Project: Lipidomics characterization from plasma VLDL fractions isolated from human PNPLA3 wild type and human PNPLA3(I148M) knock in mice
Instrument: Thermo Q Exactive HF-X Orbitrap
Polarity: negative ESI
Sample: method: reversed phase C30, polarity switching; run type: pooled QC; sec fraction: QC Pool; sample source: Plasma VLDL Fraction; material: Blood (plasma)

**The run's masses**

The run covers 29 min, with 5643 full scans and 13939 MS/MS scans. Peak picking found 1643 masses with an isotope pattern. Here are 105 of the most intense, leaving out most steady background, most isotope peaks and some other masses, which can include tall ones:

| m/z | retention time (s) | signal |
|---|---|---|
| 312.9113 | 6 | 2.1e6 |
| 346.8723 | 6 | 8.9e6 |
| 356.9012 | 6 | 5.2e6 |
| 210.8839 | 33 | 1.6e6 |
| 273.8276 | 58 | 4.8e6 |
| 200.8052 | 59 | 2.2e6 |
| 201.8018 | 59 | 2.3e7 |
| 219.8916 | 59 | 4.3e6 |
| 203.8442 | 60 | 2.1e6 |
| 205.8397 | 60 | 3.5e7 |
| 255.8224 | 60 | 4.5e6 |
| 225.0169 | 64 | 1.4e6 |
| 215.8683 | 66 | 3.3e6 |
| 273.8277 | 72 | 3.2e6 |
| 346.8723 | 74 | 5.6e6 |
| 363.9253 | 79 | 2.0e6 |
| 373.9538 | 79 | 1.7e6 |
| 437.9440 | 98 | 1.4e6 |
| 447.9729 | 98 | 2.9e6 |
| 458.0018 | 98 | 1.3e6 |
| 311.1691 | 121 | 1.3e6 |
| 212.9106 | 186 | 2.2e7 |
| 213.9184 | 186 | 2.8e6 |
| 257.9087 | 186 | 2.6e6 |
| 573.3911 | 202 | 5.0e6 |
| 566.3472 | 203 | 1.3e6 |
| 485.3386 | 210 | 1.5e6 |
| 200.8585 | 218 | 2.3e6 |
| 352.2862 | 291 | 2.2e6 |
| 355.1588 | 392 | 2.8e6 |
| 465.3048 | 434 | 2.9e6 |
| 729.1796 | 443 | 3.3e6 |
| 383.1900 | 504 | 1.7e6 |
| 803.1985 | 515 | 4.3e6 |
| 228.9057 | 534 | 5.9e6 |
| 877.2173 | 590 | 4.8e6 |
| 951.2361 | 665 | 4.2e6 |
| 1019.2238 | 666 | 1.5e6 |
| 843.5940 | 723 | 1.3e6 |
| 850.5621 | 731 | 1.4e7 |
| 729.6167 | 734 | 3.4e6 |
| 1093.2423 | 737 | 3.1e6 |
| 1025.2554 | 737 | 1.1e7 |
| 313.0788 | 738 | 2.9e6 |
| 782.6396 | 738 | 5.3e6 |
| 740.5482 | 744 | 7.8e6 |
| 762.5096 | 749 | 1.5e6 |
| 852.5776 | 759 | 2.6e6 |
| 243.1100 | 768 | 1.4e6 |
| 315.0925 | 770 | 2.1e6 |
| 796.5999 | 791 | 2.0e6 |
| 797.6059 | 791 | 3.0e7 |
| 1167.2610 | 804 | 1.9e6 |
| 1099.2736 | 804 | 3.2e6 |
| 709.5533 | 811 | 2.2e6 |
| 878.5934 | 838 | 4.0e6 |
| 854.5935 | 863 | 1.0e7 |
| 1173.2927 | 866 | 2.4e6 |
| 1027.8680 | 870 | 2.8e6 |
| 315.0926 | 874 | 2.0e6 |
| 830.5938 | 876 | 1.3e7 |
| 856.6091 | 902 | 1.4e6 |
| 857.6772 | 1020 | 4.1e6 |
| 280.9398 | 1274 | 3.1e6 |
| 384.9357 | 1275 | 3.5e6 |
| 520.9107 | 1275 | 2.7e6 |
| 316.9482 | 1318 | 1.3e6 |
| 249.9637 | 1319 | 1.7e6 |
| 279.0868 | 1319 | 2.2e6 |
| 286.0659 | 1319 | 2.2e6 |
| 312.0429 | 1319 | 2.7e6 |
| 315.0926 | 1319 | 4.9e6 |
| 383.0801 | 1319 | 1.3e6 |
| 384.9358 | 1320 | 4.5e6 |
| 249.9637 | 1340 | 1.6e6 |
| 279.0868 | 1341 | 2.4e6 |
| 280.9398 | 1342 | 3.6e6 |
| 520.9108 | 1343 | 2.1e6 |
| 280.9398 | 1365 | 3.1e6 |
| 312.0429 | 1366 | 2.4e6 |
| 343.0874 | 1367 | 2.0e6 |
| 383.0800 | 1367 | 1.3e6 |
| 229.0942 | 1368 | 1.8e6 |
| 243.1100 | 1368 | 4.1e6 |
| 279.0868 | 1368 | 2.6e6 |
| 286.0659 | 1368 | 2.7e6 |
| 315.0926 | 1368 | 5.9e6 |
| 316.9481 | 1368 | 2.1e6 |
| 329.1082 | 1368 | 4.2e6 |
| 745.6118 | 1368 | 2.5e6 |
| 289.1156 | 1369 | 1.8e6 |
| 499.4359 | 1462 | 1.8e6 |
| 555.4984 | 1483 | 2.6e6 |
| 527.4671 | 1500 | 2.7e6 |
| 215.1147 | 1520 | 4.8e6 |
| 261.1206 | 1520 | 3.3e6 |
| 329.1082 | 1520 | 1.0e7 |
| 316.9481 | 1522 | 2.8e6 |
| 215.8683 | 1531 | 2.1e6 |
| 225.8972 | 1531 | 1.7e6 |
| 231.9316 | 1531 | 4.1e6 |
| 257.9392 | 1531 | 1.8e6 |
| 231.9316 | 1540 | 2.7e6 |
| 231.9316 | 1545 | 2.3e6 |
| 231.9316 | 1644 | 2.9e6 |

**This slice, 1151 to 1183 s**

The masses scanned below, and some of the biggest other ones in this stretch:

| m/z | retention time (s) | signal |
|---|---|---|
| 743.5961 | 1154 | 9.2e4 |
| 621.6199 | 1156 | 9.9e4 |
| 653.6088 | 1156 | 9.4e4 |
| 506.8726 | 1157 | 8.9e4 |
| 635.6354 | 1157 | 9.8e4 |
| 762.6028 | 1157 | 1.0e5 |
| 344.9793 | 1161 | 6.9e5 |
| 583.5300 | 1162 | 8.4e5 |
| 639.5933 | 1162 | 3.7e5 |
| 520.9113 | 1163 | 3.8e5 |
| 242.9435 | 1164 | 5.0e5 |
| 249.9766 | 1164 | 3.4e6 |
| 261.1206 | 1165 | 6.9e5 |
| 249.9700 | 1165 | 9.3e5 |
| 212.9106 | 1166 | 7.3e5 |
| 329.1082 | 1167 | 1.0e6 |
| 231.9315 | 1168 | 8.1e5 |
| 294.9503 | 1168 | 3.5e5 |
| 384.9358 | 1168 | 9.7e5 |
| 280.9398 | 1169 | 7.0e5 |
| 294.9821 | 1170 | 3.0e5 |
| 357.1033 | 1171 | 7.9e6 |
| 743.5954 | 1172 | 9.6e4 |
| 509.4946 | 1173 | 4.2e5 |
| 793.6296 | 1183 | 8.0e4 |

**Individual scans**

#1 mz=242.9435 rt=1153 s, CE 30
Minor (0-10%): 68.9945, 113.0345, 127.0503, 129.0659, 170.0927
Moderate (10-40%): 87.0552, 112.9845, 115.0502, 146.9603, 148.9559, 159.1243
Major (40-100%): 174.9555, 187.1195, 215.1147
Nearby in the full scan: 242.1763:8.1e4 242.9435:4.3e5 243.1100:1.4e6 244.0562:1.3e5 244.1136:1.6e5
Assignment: No formula scored well. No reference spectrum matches. The spectrum may be mixed.

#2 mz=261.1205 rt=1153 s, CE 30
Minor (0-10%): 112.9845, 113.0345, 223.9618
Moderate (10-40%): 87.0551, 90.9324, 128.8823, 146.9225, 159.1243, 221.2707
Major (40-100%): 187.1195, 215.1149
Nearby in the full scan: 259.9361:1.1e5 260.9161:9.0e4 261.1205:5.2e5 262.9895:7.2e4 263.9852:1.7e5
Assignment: Ion formula probably C9H17N4O5-. Confidence 0.71.
Fragment ions: m/z 215.1149 C8H15N4O3- (loss of CH2O2); m/z 187.1195 C7H15N4O2- (loss of C2H2O3); m/z 159.1243 C6H15N4O- (loss of C3H2O4); m/z 113.0345 C4H5N2O2- (loss of C5H12N2O3)

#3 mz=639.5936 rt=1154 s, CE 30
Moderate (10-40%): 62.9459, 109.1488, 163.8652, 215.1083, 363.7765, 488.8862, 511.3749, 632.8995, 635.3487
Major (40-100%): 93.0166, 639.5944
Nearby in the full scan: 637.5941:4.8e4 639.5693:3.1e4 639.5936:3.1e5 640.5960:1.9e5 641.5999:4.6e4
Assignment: Ion formula probably C40H79O5-. Another ion of the same compound would help confirm this. Some main peaks are unassigned, so the spectrum may be mixed.

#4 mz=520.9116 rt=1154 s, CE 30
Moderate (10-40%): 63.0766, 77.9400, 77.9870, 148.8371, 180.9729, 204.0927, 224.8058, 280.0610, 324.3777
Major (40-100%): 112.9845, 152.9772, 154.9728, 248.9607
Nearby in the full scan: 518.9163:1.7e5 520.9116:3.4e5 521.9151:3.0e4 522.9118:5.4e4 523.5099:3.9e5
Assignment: Likely inorganic or metal-containing ion. Confidence 0.80.

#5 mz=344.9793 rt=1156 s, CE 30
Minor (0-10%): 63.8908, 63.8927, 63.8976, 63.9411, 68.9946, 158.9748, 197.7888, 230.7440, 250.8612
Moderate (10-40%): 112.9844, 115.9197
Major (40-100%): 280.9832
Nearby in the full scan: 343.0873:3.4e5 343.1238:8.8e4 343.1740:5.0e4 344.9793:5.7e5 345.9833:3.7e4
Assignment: Likely inorganic or metal-containing ion. A better scan would help confirm this. Confidence 0.78.

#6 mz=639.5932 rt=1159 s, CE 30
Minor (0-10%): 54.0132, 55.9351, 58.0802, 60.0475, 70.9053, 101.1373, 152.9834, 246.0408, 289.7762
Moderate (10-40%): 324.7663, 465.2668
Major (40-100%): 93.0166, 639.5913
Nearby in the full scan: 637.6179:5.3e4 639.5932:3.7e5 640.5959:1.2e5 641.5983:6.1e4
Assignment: Ion formula probably C40H79O5-. Another ion of the same compound would help confirm this. Some main peaks are unassigned, so the spectrum may be mixed.

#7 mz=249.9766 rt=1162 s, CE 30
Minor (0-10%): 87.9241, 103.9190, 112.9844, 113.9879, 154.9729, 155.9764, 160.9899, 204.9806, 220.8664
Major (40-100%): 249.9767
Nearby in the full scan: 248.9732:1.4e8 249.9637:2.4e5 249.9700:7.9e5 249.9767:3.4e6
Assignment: Likely inorganic or metal-containing ion. Confidence 0.80.

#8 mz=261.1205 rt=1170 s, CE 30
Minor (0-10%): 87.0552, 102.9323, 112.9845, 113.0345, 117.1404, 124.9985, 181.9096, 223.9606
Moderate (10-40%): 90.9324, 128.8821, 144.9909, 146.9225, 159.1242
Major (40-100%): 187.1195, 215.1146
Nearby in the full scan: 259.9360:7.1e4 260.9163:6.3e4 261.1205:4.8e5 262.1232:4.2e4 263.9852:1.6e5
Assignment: Ion formula probably C9H17N4O5-. Confidence 0.71.
Fragment ions: m/z 215.1146 C8H15N4O3- (loss of CH2O2); m/z 187.1195 C7H15N4O2- (loss of C2H2O3); m/z 159.1242 C6H15N4O- (loss of C3H2O4); m/z 124.9985 C4HN2O3-; m/z 117.1404 C6H17N2- (loss of C3N2O5); m/z 113.0345 C4H5N2O2- (loss of C5H12N2O3)

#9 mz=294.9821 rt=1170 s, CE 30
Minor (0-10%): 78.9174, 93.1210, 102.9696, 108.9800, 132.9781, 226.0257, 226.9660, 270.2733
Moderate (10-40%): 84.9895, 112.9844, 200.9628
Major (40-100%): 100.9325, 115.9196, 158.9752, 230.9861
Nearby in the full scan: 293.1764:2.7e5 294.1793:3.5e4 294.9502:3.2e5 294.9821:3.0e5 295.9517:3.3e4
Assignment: Likely inorganic or metal-containing ion. Confidence 0.80. The spectrum may be mixed.

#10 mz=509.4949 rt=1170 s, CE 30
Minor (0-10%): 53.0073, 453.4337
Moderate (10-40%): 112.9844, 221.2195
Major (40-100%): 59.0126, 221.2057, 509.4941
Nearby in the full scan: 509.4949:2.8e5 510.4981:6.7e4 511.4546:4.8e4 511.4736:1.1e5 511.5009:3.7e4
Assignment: Ion formula probably C33H65O3-. A better scan would help confirm this.

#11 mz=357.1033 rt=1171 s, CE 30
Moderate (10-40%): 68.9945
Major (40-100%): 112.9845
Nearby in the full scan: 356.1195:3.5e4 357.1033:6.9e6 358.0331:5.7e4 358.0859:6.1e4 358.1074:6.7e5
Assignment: Ion formula probably C11H18N4NaO8-. Another ion of the same compound would help confirm this. Confidence 0.53.
Fragment ions: m/z 112.9845 C2H2NaO4-

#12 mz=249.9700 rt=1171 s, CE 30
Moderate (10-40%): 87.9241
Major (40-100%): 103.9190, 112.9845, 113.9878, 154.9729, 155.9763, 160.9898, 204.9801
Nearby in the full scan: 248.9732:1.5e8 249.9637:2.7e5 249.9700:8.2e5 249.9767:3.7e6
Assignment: Likely inorganic or metal-containing ion. Confidence 0.80. The spectrum may be mixed.

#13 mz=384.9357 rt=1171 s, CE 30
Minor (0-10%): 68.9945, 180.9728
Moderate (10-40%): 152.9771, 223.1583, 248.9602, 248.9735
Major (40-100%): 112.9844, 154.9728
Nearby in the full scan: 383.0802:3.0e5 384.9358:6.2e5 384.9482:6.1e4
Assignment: Likely inorganic or metal-containing ion. Confidence 0.80.

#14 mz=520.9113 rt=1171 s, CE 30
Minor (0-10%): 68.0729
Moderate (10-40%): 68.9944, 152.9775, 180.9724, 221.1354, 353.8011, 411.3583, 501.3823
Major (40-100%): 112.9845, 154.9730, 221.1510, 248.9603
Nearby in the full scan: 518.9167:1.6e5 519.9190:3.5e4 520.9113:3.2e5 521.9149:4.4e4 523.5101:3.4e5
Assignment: Likely inorganic or metal-containing ion. Confidence 0.80.

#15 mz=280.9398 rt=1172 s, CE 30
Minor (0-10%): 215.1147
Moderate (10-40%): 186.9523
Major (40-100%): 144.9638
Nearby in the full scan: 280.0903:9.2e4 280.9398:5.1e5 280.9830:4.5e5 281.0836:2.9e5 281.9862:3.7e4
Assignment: Likely inorganic or metal-containing ion. Confidence 0.80. The spectrum may be mixed.

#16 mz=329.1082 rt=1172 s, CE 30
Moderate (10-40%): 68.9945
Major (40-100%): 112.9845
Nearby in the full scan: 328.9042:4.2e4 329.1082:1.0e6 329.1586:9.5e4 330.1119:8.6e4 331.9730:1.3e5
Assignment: Ion C10H16F3N4O5-, likely [M+CF3COO]- of C8H16N4O3; structure open. Confidence 0.83. Likely class: Carboxylic acids and derivatives. Another ion of the same compound would help confirm this.
Fragment ions: m/z 112.9845 C2F3O2-

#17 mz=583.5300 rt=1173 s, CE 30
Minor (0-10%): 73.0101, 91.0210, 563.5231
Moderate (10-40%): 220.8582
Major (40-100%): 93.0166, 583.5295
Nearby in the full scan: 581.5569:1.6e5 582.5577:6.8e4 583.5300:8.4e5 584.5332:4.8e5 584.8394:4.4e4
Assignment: Ion formula probably C36H71O5-. Another ion of the same compound would help confirm this. Some main peaks are unassigned, so the spectrum may be mixed.

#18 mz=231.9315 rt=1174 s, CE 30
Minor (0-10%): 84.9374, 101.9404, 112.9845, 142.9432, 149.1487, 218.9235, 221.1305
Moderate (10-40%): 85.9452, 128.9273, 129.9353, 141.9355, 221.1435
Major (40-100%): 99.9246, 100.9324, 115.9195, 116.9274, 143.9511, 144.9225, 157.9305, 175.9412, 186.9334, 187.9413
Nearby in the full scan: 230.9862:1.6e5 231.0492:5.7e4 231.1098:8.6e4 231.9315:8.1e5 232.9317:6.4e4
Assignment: Likely inorganic or metal-containing ion. Confidence 0.80.

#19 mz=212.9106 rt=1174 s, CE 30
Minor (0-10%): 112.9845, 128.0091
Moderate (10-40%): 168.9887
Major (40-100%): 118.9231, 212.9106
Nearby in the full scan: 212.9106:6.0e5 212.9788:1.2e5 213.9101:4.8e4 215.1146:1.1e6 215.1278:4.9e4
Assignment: Likely inorganic or metal-containing ion. Confidence 0.80.

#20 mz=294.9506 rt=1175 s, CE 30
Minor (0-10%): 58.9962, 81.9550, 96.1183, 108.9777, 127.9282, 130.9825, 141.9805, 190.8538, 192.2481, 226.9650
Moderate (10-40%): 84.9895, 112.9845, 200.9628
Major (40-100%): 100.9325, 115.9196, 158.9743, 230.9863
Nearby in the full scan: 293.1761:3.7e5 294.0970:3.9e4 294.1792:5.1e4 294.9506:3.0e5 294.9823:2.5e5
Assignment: Likely inorganic or metal-containing ion. Confidence 0.80.

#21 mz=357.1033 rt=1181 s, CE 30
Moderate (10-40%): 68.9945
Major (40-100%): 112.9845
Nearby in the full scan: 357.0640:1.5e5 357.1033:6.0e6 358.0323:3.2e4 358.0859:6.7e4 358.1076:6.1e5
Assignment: Ion formula probably C12H21O12-. Some main peaks are unassigned, so the spectrum may be mixed.

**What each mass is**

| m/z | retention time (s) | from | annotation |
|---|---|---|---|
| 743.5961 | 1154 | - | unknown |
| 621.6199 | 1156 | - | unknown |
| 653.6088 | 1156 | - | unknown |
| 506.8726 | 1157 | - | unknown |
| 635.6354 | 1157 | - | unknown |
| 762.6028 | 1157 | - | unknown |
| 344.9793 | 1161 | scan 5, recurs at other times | probably an inorganic or metal-containing ion (perhaps background, or a peak's tail) |
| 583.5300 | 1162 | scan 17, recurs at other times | tentatively C36H71O5- (the spectrum may be mixed) (perhaps background, or a peak's tail) |
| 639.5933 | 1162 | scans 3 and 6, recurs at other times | tentatively C40H79O5- (the spectrum may be mixed) (perhaps background, or a peak's tail) |
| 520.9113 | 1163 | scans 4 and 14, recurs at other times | probably an inorganic or metal-containing ion (perhaps background, or a peak's tail) |
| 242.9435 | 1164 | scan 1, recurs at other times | unknown (perhaps background, or a peak's tail) |
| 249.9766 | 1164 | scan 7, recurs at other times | probably an inorganic or metal-containing ion (perhaps background, or a peak's tail) |
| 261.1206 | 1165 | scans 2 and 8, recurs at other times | tentatively C9H17N4O5- (perhaps background, or a peak's tail) |
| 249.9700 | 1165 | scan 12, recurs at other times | probably an inorganic or metal-containing ion (perhaps background, or a peak's tail) |
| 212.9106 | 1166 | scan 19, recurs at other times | probably an inorganic or metal-containing ion (perhaps background, or a peak's tail) |
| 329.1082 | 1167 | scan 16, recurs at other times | probably C8H16N4O3 [M+CF3COO]- (perhaps background, or a peak's tail) |
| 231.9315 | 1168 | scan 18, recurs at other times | probably an inorganic or metal-containing ion (perhaps background, or a peak's tail) |
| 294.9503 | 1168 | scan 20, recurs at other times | probably an inorganic or metal-containing ion (perhaps background, or a peak's tail) |
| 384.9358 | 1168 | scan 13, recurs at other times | probably an inorganic or metal-containing ion (perhaps background, or a peak's tail) |
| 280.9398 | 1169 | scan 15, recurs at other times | probably an inorganic or metal-containing ion (perhaps background, or a peak's tail) |
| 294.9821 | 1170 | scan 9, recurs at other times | probably an inorganic or metal-containing ion (perhaps background, or a peak's tail) |
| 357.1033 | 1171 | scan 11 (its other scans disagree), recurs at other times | tentatively C11H18N4NaO8- (perhaps background, or a peak's tail) |
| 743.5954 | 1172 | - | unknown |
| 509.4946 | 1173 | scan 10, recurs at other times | tentatively C33H65O3- (perhaps background, or a peak's tail) |
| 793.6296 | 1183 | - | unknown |